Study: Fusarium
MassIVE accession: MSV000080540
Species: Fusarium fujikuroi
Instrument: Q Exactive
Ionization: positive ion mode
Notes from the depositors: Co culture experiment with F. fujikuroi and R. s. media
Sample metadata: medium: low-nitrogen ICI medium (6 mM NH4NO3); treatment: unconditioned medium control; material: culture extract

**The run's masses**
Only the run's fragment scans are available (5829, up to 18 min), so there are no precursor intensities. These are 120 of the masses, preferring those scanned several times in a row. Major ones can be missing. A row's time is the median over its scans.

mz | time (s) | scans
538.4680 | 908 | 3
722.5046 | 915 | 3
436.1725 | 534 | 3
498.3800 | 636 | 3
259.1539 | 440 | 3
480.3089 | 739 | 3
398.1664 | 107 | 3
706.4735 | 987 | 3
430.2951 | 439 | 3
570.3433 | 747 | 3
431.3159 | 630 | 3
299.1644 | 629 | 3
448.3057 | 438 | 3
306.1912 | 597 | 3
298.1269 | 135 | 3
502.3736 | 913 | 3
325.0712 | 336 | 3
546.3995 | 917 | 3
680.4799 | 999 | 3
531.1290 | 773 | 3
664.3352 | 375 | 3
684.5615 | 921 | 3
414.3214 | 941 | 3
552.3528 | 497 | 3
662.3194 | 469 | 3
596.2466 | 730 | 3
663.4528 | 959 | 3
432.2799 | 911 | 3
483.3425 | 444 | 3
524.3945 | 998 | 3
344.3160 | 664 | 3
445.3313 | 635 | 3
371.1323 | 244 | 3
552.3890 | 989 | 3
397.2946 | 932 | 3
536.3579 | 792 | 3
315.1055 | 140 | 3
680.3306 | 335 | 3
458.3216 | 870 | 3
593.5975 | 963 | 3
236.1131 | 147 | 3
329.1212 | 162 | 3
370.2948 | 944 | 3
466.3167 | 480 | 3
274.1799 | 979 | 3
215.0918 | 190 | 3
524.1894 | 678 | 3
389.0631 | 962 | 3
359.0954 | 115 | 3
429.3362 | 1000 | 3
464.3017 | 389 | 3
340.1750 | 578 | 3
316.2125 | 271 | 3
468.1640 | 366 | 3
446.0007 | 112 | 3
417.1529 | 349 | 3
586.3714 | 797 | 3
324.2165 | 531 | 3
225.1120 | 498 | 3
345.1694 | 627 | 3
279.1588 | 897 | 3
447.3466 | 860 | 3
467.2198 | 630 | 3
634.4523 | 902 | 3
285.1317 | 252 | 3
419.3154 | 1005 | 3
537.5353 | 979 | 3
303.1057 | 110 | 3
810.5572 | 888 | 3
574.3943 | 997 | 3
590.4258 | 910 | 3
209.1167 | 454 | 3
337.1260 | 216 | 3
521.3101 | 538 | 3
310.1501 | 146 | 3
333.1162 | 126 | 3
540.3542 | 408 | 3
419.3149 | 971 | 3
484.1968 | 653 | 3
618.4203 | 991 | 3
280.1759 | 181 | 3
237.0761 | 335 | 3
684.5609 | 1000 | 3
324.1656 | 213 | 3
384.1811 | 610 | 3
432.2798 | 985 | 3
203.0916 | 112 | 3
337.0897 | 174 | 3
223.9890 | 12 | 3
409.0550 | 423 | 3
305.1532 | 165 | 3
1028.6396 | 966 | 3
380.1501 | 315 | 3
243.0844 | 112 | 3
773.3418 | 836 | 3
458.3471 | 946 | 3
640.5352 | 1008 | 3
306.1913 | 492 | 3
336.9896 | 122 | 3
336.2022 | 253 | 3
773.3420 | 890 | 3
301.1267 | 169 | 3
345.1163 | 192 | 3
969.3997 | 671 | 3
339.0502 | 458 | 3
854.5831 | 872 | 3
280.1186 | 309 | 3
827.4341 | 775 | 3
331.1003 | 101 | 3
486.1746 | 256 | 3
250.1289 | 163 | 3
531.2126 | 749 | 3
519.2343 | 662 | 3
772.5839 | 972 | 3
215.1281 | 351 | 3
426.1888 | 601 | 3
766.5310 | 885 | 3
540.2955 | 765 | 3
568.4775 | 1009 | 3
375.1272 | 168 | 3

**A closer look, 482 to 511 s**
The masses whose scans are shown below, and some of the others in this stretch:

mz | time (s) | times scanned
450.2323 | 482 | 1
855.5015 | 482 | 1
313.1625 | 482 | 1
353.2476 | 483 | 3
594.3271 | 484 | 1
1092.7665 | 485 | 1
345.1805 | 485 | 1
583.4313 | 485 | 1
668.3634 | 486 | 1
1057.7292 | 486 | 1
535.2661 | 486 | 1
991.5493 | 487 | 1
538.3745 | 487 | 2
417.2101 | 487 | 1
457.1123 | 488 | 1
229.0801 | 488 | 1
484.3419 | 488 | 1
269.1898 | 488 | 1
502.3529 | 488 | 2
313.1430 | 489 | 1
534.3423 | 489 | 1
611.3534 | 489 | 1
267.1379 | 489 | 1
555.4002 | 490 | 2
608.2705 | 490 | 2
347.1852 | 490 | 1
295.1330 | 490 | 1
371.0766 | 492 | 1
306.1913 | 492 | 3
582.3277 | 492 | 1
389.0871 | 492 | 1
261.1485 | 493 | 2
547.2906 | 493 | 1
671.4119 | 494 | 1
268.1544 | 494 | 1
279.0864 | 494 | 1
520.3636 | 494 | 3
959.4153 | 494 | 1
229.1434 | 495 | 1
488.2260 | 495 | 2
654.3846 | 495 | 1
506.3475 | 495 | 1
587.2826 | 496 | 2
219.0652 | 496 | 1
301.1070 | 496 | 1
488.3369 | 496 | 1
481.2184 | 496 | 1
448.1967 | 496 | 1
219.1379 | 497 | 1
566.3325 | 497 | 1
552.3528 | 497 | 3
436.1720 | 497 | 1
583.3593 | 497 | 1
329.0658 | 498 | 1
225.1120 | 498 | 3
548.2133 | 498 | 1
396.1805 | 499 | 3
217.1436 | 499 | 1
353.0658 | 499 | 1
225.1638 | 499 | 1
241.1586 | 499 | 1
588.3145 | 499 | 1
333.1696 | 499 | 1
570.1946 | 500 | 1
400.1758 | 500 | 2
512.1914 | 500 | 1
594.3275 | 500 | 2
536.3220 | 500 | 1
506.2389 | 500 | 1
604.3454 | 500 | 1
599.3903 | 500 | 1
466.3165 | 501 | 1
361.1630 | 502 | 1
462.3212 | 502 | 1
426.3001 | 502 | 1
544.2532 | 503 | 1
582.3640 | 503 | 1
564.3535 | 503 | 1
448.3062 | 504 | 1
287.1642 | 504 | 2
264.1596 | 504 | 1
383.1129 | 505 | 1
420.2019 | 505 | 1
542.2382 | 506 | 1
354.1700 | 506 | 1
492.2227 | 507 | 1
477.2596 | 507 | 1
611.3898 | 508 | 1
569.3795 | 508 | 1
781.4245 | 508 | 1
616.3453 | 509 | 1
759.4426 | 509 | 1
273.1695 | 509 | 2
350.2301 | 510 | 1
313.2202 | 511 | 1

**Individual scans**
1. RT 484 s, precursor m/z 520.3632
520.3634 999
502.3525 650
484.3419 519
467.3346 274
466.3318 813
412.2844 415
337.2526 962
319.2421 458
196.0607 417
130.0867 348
Tentative composition C30H50NO6+. Another ion of the same compound would help confirm this.
Peak formulas, by exact mass: 520.3634 = C30H50NO6+ precursor; 502.3525 = C30H48NO5+; 484.3419 = C30H46NO4+; 466.3318 = C30H44NO3+; 412.2844 = C23H40O6+•; 196.0607 = C9H10NO4+; 130.0867 = C6H12NO2+

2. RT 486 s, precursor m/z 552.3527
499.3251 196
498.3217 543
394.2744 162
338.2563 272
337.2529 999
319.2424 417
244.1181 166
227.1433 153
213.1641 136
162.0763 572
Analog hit: Val-CA | CC(C)C(NC(=O)CCC(C)C1CCC2C3C(O)CC4CC(O)CCC4(C)C3CC(O)C12C)C(=O)O | [M+H]+ | delta +43.9898 | +CO2. (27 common, 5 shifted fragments) Formula C30H49NO8, [M+H]+. Most simply a carboxyl group added, position undetermined. Treat the relationship as a lead only.
Peak formulas, by exact mass: 498.3217 = C30H44NO5+; 244.1181 = C11H18NO5+; 227.1433 = C16H19O+; 213.1641 = C16H21+; 162.0763 = C6H12NO4+

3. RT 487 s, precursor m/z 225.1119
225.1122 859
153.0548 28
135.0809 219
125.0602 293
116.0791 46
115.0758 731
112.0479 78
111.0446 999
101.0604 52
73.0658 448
Ion C12H17O4+, likely [M+H]+ of C12H16O4; structure open.
Peak formulas, by exact mass: 225.1122 = C12H17O4+ precursor; 135.0809 = C9H11O+; 125.0602 = C7H9O2+; 115.0758 = C6H11O2+; 111.0446 = C6H7O2+; 101.0604 = C5H9O2+; 73.0658 = C4H9O+

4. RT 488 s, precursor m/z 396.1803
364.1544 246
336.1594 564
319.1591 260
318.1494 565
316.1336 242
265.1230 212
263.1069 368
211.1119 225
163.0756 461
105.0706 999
Ion formula C23H26NO5+; adduct and structure open.
Peak formulas, by exact mass: 364.1544 = C22H22NO4+; 336.1594 = C21H22NO3+; 319.1591 = C21H21NO2+•; 318.1494 = C21H20NO2+; 316.1336 = C21H18NO2+; 265.1230 = C18H17O2+; 263.1069 = C18H15O2+; 211.1119 = C15H15O+; 163.0756 = C10H11O2+; 105.0706 = C8H9+

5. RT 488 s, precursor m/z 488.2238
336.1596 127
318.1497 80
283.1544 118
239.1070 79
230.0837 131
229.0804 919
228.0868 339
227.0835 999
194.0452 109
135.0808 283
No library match. No formula scored well. By mass alone: 135.0808 C9H11O+.

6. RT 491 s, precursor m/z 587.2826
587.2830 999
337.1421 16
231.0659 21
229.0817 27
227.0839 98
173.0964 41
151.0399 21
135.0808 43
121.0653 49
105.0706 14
Ion C30H44NaO10+, likely [M+Na]+ of C30H44O10; structure open. Class: Benzene and substituted derivatives. Another ion of the same compound would help confirm this.
Peak formulas, by exact mass: 587.2830 = C30H44NaO10+ precursor; 337.1421 = C19H22NaO4+; 231.0659 = C13H11O4+; 173.0964 = C12H13O+; 151.0399 = C8H7O3+; 135.0808 = C9H11O+; 121.0653 = C8H9O+; 105.0706 = C8H9+

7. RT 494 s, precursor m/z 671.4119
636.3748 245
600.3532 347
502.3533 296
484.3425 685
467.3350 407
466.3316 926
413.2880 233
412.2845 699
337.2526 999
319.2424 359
Tentative composition C34H59N2O11+. Another ion of the same compound would help confirm this.
Peak formulas, by exact mass: 636.3748 = C34H54NO10+; 600.3532 = C34H50NO8+; 502.3533 = C30H48NO5+; 484.3425 = C27H48O7+•; 466.3316 = C27H46O6+•; 412.2845 = C23H40O6+•; 337.2526 = C24H33O+; 319.2424 = C24H31+

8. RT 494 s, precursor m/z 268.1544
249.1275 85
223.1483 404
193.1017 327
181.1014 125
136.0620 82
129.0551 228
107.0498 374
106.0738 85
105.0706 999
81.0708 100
Ion C14H22NO4+, likely [M+NH4]+ of C14H18O4; structure open.
Peak formulas, by exact mass: 129.0551 = C6H9O3+; 107.0498 = C7H7O+; 105.0706 = C8H9+; 81.0708 = C6H9+

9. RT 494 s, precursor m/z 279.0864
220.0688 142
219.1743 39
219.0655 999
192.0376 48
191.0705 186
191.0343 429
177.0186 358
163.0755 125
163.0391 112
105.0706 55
Ion C14H15O6+, likely [M+H]+ of C14H14O6; structure open.
Peak formulas, by exact mass: 219.0655 = C12H11O4+; 191.0705 = C11H11O3+; 191.0343 = C10H7O4+; 177.0186 = C9H5O4+; 163.0755 = C10H11O2+; 163.0391 = C9H7O3+; 105.0706 = C8H9+

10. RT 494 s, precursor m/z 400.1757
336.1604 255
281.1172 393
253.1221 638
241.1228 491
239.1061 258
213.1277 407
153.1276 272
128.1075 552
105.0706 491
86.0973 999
Tentative composition C22H26NO6+.
Peak formulas, by exact mass: 336.1604 = C21H22NO3+; 281.1172 = C18H17O3+; 253.1221 = C17H17O2+; 241.1228 = C16H17O2+; 213.1277 = C15H17O+; 153.1276 = C10H17O+; 128.1075 = C7H14NO+; 105.0706 = C8H9+; 86.0973 = C5H12N+

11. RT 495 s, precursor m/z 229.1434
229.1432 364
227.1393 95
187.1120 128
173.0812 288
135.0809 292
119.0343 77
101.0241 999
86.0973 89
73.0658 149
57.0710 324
Ion C12H21O4+, likely [M+H]+ of C12H20O4; structure open.
Peak formulas, by exact mass: 229.1432 = C12H21O4+ precursor; 173.0812 = C8H13O4+; 135.0809 = C9H11O+; 119.0343 = C4H7O4+; 101.0241 = C4H5O3+; 73.0658 = C4H9O+; 57.0710 = C4H9+

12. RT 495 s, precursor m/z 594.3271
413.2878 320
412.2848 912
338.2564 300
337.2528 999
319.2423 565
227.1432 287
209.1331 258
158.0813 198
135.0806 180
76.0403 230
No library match. No formula scored well. By mass alone: 76.0403 C2H6NO2+.

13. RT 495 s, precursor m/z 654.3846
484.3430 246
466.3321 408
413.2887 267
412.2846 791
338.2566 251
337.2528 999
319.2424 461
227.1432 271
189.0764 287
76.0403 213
Ion C34H56NO11+, likely [M+H]+ of C34H55NO11; structure open. Class: Steroids and steroid derivatives.
Peak formulas, by exact mass: 484.3430 = C30H46NO4+; 466.3321 = C27H46O6+•; 412.2846 = C26H38NO3+; 337.2528 = C24H33O+; 319.2424 = C24H31+; 227.1432 = C16H19O+; 189.0764 = C8H13O5+; 76.0403 = C2H6NO2+

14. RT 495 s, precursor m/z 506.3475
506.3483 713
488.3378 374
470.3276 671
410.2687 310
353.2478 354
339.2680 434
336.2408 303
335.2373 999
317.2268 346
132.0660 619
Ion C29H48NO6+, likely [M+H]+ of C29H47NO6; structure open. Class: Steroids and steroid derivatives.
Peak formulas, by exact mass: 506.3483 = C29H48NO6+ precursor; 488.3378 = C29H46NO5+; 470.3276 = C29H44NO4+; 410.2687 = C26H36NO3+; 339.2680 = C24H35O+; 132.0660 = C5H10NO3+

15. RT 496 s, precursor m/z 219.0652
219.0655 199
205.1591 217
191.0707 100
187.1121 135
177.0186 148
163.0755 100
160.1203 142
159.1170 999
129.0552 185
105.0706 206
Tentative composition C12H11O4+. Some main peaks are unassigned, so the spectrum may be mixed.

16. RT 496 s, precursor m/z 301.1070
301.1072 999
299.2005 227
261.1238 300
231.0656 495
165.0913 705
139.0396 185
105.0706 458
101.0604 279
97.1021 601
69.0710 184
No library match. No formula scored well. By mass alone: 139.0396 C7H7O3+, 105.0706 C8H9+, 101.0604 C5H9O2+, 97.1021 C7H13+.

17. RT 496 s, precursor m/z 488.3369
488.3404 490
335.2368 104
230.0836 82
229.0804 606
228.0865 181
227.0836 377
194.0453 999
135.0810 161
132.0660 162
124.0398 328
Ion formula C29H46NO5+; adduct and structure open. Another ion of the same compound would help confirm this.
Peak formulas, by exact mass: 488.3404 = C29H46NO5+ precursor; 194.0453 = C9H8NO4+; 135.0810 = C9H11O+; 132.0660 = C5H10NO3+; 124.0398 = C6H6NO2+

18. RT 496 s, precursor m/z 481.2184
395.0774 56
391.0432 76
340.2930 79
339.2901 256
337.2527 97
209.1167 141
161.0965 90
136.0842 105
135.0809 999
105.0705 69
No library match. No formula scored well. By mass alone: 135.0809 C9H11O+, 105.0705 C8H9+.

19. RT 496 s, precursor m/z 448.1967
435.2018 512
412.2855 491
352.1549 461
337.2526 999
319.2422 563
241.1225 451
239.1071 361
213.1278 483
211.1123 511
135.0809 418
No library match. No formula scored well. By mass alone: 135.0809 C9H11O+.

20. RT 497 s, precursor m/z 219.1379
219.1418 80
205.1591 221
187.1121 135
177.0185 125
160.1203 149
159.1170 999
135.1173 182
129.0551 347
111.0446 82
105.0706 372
Ion formula C14H19O2+; adduct and structure open.
Peak formulas, by exact mass: 187.1121 = C13H15O+; 159.1170 = C12H15+; 135.1173 = C10H15+; 111.0446 = C6H7O2+; 105.0706 = C8H9+

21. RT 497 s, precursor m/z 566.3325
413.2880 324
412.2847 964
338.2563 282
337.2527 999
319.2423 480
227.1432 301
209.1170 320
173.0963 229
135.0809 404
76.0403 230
[M+H]+ of C30H47NO9, probably CC(CCC(=O)NCC(=O)O)C1CCC2C3C(O)CC4CC(OC(=O)CCC(=O)O)CCC4(C)C3CC(O)C12C. Class: Steroids and steroid derivatives.
Peak formulas, by exact mass: 412.2847 = C26H38NO3+; 337.2527 = C24H33O+; 227.1432 = C16H19O+; 209.1170 = C12H17O3+; 173.0963 = C12H13O+; 135.0809 = C9H11O+; 76.0403 = C2H6NO2+
Ranked candidates for C30H47NO9 [M+H]+: CC(CCC(=O)NCC(=O)O)C1CCC2C3C(O)CC4CC(OC(=O)CCC(=O)O)CCC4(C)C3CC(O)C12C: 0.71; other: 0.29

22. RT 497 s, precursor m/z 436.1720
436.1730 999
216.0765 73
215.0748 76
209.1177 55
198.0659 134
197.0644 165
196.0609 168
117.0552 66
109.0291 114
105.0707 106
Tentative composition C23H27NNaO6+. Another ion of the same compound would help confirm this.
Peak formulas, by exact mass: 436.1730 = C23H27NNaO6+ precursor; 216.0765 = C11H13NaO3+•; 209.1177 = C12H17O3+; 198.0659 = C11H11NaO2+•; 196.0609 = C9H10NO4+; 117.0552 = C5H9O3+; 109.0291 = C6H5O2+; 105.0707 = C8H9+

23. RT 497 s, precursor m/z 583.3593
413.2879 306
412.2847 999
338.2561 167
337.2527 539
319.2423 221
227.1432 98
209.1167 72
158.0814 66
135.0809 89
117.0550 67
Elutes with scan 21, and together they fit one molecule, C30H47NO9, as [M+H]+ there and [M+NH4]+ here. Tentatively CC(CCC(=O)NCC(=O)O)C1CCC2C3C(O)CC4CC(OC(=O)CCC(=O)O)CCC4(C)C3CC(O)C12C (C30H47NO9, [M+NH4]+). Class: Steroids and steroid derivatives.
Peak formulas, by exact mass: 412.2847 = C23H40O6+•; 319.2423 = C24H31+; 227.1432 = C16H19O+; 158.0814 = C7H12NO3+; 135.0809 = C9H11O+; 117.0550 = C5H9O3+
Ranked candidates for C30H47NO9 [M+NH4]+: CC(CCC(=O)NCC(=O)O)C1CCC2C3C(O)CC4CC(OC(=O)CCC(=O)O)CCC4(C)C3CC(O)C12C: 0.57; CC(CCC(=O)NCC(=O)O)C1CCC2C3C(O)CC4CC(O)CCC4(C)C3CC(OC(=O)CCC(=O)O)C12C (in silico): 0.03; other: 0.40

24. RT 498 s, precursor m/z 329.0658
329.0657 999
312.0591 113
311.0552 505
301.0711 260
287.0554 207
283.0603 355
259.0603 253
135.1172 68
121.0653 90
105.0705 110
Ion C17H13O7+, likely [M+H]+ of C17H12O7; structure open.
Peak formulas, by exact mass: 329.0657 = C17H13O7+ precursor; 311.0552 = C17H11O6+; 301.0711 = C16H13O6+; 287.0554 = C15H11O6+; 283.0603 = C16H11O5+; 259.0603 = C14H11O5+
Ranked candidates for C17H12O7 [M+H]+: Aflatoxin Q1, COc1cc2c(c3oc(=O)c4c(c13)C(O)CC4=O)C1C=COC1O2: 0.13; Aflatoxin M1, COc1cc2c(c3oc(=O)c4c(c13)CCC4=O)C1(O)C=COC1O2: 0.07; other: 0.80

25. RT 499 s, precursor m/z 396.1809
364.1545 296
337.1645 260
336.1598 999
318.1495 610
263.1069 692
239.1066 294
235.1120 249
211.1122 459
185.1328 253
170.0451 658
Ion C23H26NO5+, likely [M+H]+ of C23H25NO5; structure open.
Peak formulas, by exact mass: 364.1545 = C22H22NO4+; 336.1598 = C21H22NO3+; 318.1495 = C21H20NO2+; 263.1069 = C18H15O2+; 239.1066 = C16H15O2+; 235.1120 = C17H15O+; 211.1122 = C15H15O+; 185.1328 = C14H17+; 170.0451 = C7H8NO4+

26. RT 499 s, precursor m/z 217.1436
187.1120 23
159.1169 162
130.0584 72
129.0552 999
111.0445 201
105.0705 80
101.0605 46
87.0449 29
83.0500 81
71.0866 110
Ion C11H21O4+, likely [M+H]+ of C11H20O4; structure open.
Peak formulas, by exact mass: 129.0552 = C6H9O3+; 111.0445 = C6H7O2+; 105.0705 = C8H9+; 101.0605 = C5H9O2+; 83.0500 = C5H7O+; 71.0866 = C5H11+

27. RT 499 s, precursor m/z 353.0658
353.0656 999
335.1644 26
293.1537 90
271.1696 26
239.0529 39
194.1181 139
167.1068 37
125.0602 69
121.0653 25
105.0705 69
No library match. No formula scored well. By mass alone: 125.0602 C7H9O2+, 121.0653 C8H9O+, 105.0705 C8H9+.

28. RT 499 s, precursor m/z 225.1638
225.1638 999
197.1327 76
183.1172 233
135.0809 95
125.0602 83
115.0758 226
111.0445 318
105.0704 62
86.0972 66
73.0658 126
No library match. No formula scored well. Losses from the precursor: C2H4 to 197.1327, C3H6 to 183.1172. By mass alone: 105.0704 C8H9+.

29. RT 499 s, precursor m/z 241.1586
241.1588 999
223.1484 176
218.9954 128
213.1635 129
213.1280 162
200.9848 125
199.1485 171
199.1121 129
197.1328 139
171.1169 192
Ion formula C17H21O+; adduct and structure open.
Peak formulas, by exact mass: 241.1588 = C17H21O+ precursor; 223.1484 = C17H19+; 213.1635 = C16H21+; 213.1280 = C15H17O+; 199.1485 = C15H19+; 199.1121 = C14H15O+; 197.1328 = C15H17+; 171.1169 = C13H15+

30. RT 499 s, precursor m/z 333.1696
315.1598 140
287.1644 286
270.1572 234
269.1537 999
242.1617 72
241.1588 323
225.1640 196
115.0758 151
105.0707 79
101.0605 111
Ion formula C19H25O5+; adduct and structure open. Class: Prenol lipids.
Peak formulas, by exact mass: 315.1598 = C19H23O4+; 287.1644 = C18H23O3+; 269.1537 = C18H21O2+; 241.1588 = C17H21O+; 225.1640 = C17H21+; 115.0758 = C6H11O2+; 105.0707 = C8H9+; 101.0605 = C5H9O2+

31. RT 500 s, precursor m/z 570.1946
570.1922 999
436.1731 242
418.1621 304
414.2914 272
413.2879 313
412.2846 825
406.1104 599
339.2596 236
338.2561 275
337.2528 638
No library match. No formula scored well.

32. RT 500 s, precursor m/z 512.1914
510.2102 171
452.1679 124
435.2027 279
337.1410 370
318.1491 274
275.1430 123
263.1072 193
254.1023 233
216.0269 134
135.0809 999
Tentative composition C27H30NO9+. Another ion of the same compound would help confirm this.
Peak formulas, by exact mass: 318.1491 = C21H20NO2+; 275.1430 = C20H19O+; 263.1072 = C18H15O2+; 254.1023 = C12H16NO5+; 216.0269 = C8H8O7+•; 135.0809 = C9H11O+

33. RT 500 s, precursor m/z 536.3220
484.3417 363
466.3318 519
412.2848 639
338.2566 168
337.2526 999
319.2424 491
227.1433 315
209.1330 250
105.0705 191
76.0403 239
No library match. No formula scored well. By mass alone: 105.0705 C8H9+, 76.0403 C2H6NO2+.

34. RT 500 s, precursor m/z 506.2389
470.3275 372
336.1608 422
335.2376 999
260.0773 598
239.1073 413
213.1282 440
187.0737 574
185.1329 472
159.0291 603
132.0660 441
Ion C26H36NO9+, likely [M+H]+ of C26H35NO9; structure open.
Peak formulas, by exact mass: 335.2376 = C24H31O+; 260.0773 = C10H14NO7+; 239.1073 = C16H15O2+; 213.1282 = C15H17O+; 185.1329 = C14H17+; 159.0291 = C6H7O5+; 132.0660 = C5H10NO3+

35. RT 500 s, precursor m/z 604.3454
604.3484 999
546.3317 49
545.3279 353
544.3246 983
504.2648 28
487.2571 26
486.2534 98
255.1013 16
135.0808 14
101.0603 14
Tentative composition C31H51NNaO9+.
Peak formulas, by exact mass: 604.3484 = C31H51NNaO9+ precursor; 544.3246 = C29H47NNaO7+

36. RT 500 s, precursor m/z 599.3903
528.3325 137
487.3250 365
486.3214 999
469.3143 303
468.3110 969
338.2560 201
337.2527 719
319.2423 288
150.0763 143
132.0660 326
Ion C31H55N2O9+, likely [M+NH4]+ of C31H51NO9; structure open. Class: Steroids and steroid derivatives.
Peak formulas, by exact mass: 528.3325 = C31H46NO6+; 486.3214 = C29H44NO5+; 468.3110 = C29H42NO4+; 319.2423 = C24H31+; 150.0763 = C5H12NO4+; 132.0660 = C5H10NO3+
Ranked candidates for C31H51NO9 [M+NH4]+: CC(=O)OC1CCC2(C)C(C1)CC(O)C1C2CC(O)C2(C)C(C(C)CCC(=O)NCC(=O)OCC(O)CO)CCC12 (in silico): 0.06; CC(=O)OC1CC2CC(O)CCC2(C)C2CC(O)C3(C)C(C(C)CCC(=O)NCC(=O)OCC(O)CO)CCC3C12 (in silico): 0.05; other: 0.89

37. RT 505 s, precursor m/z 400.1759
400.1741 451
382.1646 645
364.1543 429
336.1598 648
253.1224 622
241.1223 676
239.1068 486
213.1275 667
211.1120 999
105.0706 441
Ion formula C22H26NO6+; adduct and structure open.
Peak formulas, by exact mass: 400.1741 = C22H26NO6+ precursor; 382.1646 = C22H24NO5+; 364.1543 = C22H22NO4+; 336.1598 = C21H22NO3+; 253.1224 = C17H17O2+; 241.1223 = C16H17O2+; 239.1068 = C16H15O2+; 213.1275 = C15H17O+; 211.1120 = C15H15O+; 105.0706 = C8H9+

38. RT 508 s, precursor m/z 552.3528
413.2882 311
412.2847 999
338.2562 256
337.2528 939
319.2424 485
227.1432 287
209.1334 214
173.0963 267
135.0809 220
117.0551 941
Tentative composition C30H50NO8+. Another ion of the same compound would help confirm this.
Peak formulas, by exact mass: 412.2847 = C23H40O6+•; 227.1432 = C16H19O+; 209.1334 = C16H17+; 173.0963 = C12H13O+; 135.0809 = C9H11O+; 117.0551 = C5H9O3+

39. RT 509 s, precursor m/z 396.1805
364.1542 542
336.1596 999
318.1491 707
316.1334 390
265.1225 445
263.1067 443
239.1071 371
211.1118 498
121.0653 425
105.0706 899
Ion formula C23H26NO5+; adduct and structure open.
Peak formulas, by exact mass: 364.1542 = C22H22NO4+; 336.1596 = C21H22NO3+; 318.1491 = C21H20NO2+; 316.1334 = C21H18NO2+; 265.1225 = C18H17O2+; 263.1067 = C18H15O2+; 239.1071 = C16H15O2+; 211.1118 = C15H15O+; 121.0653 = C8H9O+; 105.0706 = C8H9+

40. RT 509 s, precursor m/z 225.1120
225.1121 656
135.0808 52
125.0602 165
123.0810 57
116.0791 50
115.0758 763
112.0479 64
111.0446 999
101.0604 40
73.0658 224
Ion C12H17O4+, likely [M+H]+ of C12H16O4; structure open.
Peak formulas, by exact mass: 225.1121 = C12H17O4+ precursor; 135.0808 = C9H11O+; 125.0602 = C7H9O2+; 123.0810 = C8H11O+; 115.0758 = C6H11O2+; 111.0446 = C6H7O2+; 101.0604 = C5H9O2+; 73.0658 = C4H9O+

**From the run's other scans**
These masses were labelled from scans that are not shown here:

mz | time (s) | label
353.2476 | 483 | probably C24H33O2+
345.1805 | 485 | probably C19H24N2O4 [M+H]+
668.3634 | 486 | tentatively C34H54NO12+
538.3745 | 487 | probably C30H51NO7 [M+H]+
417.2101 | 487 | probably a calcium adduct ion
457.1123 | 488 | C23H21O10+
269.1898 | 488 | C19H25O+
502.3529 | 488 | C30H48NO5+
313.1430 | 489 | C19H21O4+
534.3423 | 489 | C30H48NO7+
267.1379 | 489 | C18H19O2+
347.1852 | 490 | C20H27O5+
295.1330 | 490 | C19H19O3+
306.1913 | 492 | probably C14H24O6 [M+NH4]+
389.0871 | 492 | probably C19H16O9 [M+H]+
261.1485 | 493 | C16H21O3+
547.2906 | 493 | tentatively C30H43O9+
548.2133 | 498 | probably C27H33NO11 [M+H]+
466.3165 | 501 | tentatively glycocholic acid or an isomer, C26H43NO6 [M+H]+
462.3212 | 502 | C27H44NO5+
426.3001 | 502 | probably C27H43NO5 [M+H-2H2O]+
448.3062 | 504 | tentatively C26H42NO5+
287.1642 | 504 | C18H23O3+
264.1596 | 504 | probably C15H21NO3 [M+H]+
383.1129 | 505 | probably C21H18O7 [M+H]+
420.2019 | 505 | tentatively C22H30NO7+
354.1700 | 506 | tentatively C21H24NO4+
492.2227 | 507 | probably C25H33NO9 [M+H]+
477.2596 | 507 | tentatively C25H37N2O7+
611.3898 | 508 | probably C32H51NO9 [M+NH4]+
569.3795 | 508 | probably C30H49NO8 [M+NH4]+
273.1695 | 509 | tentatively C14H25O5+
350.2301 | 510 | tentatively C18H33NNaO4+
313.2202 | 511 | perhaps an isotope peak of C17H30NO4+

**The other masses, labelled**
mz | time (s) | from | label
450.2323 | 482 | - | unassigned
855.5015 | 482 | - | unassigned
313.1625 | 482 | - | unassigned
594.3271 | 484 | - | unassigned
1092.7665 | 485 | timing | probably [2M+NH4]+ of the molecule that gives 538.3745 (C30H51NO7)
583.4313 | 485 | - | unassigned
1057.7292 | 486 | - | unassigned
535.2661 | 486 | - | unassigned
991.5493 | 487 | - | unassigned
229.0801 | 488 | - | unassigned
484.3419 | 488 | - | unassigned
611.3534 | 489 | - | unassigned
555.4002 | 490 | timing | probably [M+NH4]+ of the molecule that gives 538.3745 (C30H51NO7)
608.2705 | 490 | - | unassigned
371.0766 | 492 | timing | probably [M+H-H2O]+ of the molecule that gives 389.0871 (C19H16O9)
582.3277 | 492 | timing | probably [M+NH4]+ of the molecule that gives 587.2826 (C30H44O10)
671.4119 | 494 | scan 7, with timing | probably [M+NH4]+ of the molecule that gives 654.3846 (C34H55NO11)
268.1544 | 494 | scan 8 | probably C14H18O4 [M+NH4]+
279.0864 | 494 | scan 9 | probably C14H14O6 [M+H]+
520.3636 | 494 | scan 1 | tentatively C30H50NO6+
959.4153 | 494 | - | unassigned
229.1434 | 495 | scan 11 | probably C12H20O4 [M+H]+
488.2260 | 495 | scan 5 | unassigned
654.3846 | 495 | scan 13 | probably C34H55NO11 [M+H]+
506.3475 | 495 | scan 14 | probably C29H47NO6 [M+H]+
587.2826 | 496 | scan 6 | probably C30H44O10 [M+Na]+
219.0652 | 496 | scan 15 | tentatively C12H11O4+ (the spectrum may be mixed)
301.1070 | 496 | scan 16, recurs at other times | unassigned (perhaps background, or a peak's tail)
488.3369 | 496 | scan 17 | probably C29H46NO5+
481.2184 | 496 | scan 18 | unassigned
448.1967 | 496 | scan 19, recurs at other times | unassigned (perhaps background, or a peak's tail)
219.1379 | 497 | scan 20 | C14H19O2+
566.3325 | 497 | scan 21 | likely CC(CCC(=O)NCC(=O)O)C1CCC2C3C(O)CC4CC(OC(=O)CCC(=O)O)CCC4(C)C3CC(O)C12C, C30H47NO9 [M+H]+
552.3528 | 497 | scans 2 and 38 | probably C30H49NO8 [M+H]+
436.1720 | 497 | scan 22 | tentatively C23H27NNaO6+
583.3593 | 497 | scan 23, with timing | probably [M+NH4]+ of the molecule that gives 566.3325 (C30H47NO9)
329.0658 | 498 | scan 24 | probably C17H12O7 [M+H]+
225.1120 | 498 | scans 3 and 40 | probably C12H16O4 [M+H]+
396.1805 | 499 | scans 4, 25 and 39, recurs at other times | probably C23H25NO5 [M+H]+ (perhaps background, or a peak's tail)
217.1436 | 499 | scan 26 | probably C11H20O4 [M+H]+
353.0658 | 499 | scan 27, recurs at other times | unassigned (perhaps background, or a peak's tail)
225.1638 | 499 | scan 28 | unassigned
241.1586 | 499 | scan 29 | C17H21O+
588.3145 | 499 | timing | probably [M+Na]+ of the molecule that gives 566.3325 (C30H47NO9)
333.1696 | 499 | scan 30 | C19H25O5+
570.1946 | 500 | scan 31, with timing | probably [M+Na]+ of the molecule that gives 548.2133 (C27H33NO11)
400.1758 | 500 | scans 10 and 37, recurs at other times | tentatively C22H26NO6+ (perhaps background, or a peak's tail)
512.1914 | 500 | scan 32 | tentatively C27H30NO9+
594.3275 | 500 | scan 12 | unassigned
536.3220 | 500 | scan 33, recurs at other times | unassigned (perhaps background, or a peak's tail)
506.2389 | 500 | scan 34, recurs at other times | probably C26H35NO9 [M+H]+ (perhaps background, or a peak's tail)
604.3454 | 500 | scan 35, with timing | probably [M+Na]+ of the molecule that gives 599.3903 (C31H51NO9)
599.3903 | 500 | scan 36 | probably C31H51NO9 [M+NH4]+
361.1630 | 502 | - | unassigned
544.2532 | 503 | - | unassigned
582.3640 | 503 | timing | probably [M+H]+ of the molecule that gives 599.3903 (C31H51NO9)
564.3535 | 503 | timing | probably [M+H-H2O]+ of the molecule that gives 599.3903 (C31H51NO9)
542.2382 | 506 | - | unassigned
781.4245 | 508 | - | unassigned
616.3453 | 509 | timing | probably [M+Na]+ of the molecule that gives 611.3898 (C32H51NO9)
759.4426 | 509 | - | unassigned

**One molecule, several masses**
- At 487 s, 3 masses probably come from one molecule, C30H51NO7: 538.3745 [M+H]+, 555.4002 [M+NH4]+ and 1092.7665 [2M+NH4]+.
- At 492 s, 2 masses probably come from one molecule, C19H16O9: 389.0871 [M+H]+ and 371.0766 [M+H-H2O]+.
- At 495 s, 2 masses probably come from one molecule, C34H55NO11: 654.3846 [M+H]+ and 671.4119 [M+NH4]+.
- At 496 s, 2 masses probably come from one molecule, C30H44O10: 587.2826 [M+Na]+ and 582.3277 [M+NH4]+.
- At 497 s, 3 masses probably come from one molecule, likely CC(CCC(=O)NCC(=O)O)C1CCC2C3C(O)CC4CC(OC(=O)CCC(=O)O)CCC4(C)C3CC(O)C12C (C30H47NO9): 566.3325 [M+H]+, 588.3145 [M+Na]+ and 583.3593 [M+NH4]+.
- At 498 s, 2 masses probably come from one molecule, C27H33NO11: 548.2133 [M+H]+ and 570.1946 [M+Na]+.
- At 500 s, 4 masses probably come from one molecule, C31H51NO9: 599.3903 [M+NH4]+, 582.3640 [M+H]+, 604.3454 [M+Na]+ and 564.3535 [M+H-H2O]+.
- At 508 s, 2 masses probably come from one molecule, C32H51NO9: 611.3898 [M+NH4]+ and 616.3453 [M+Na]+.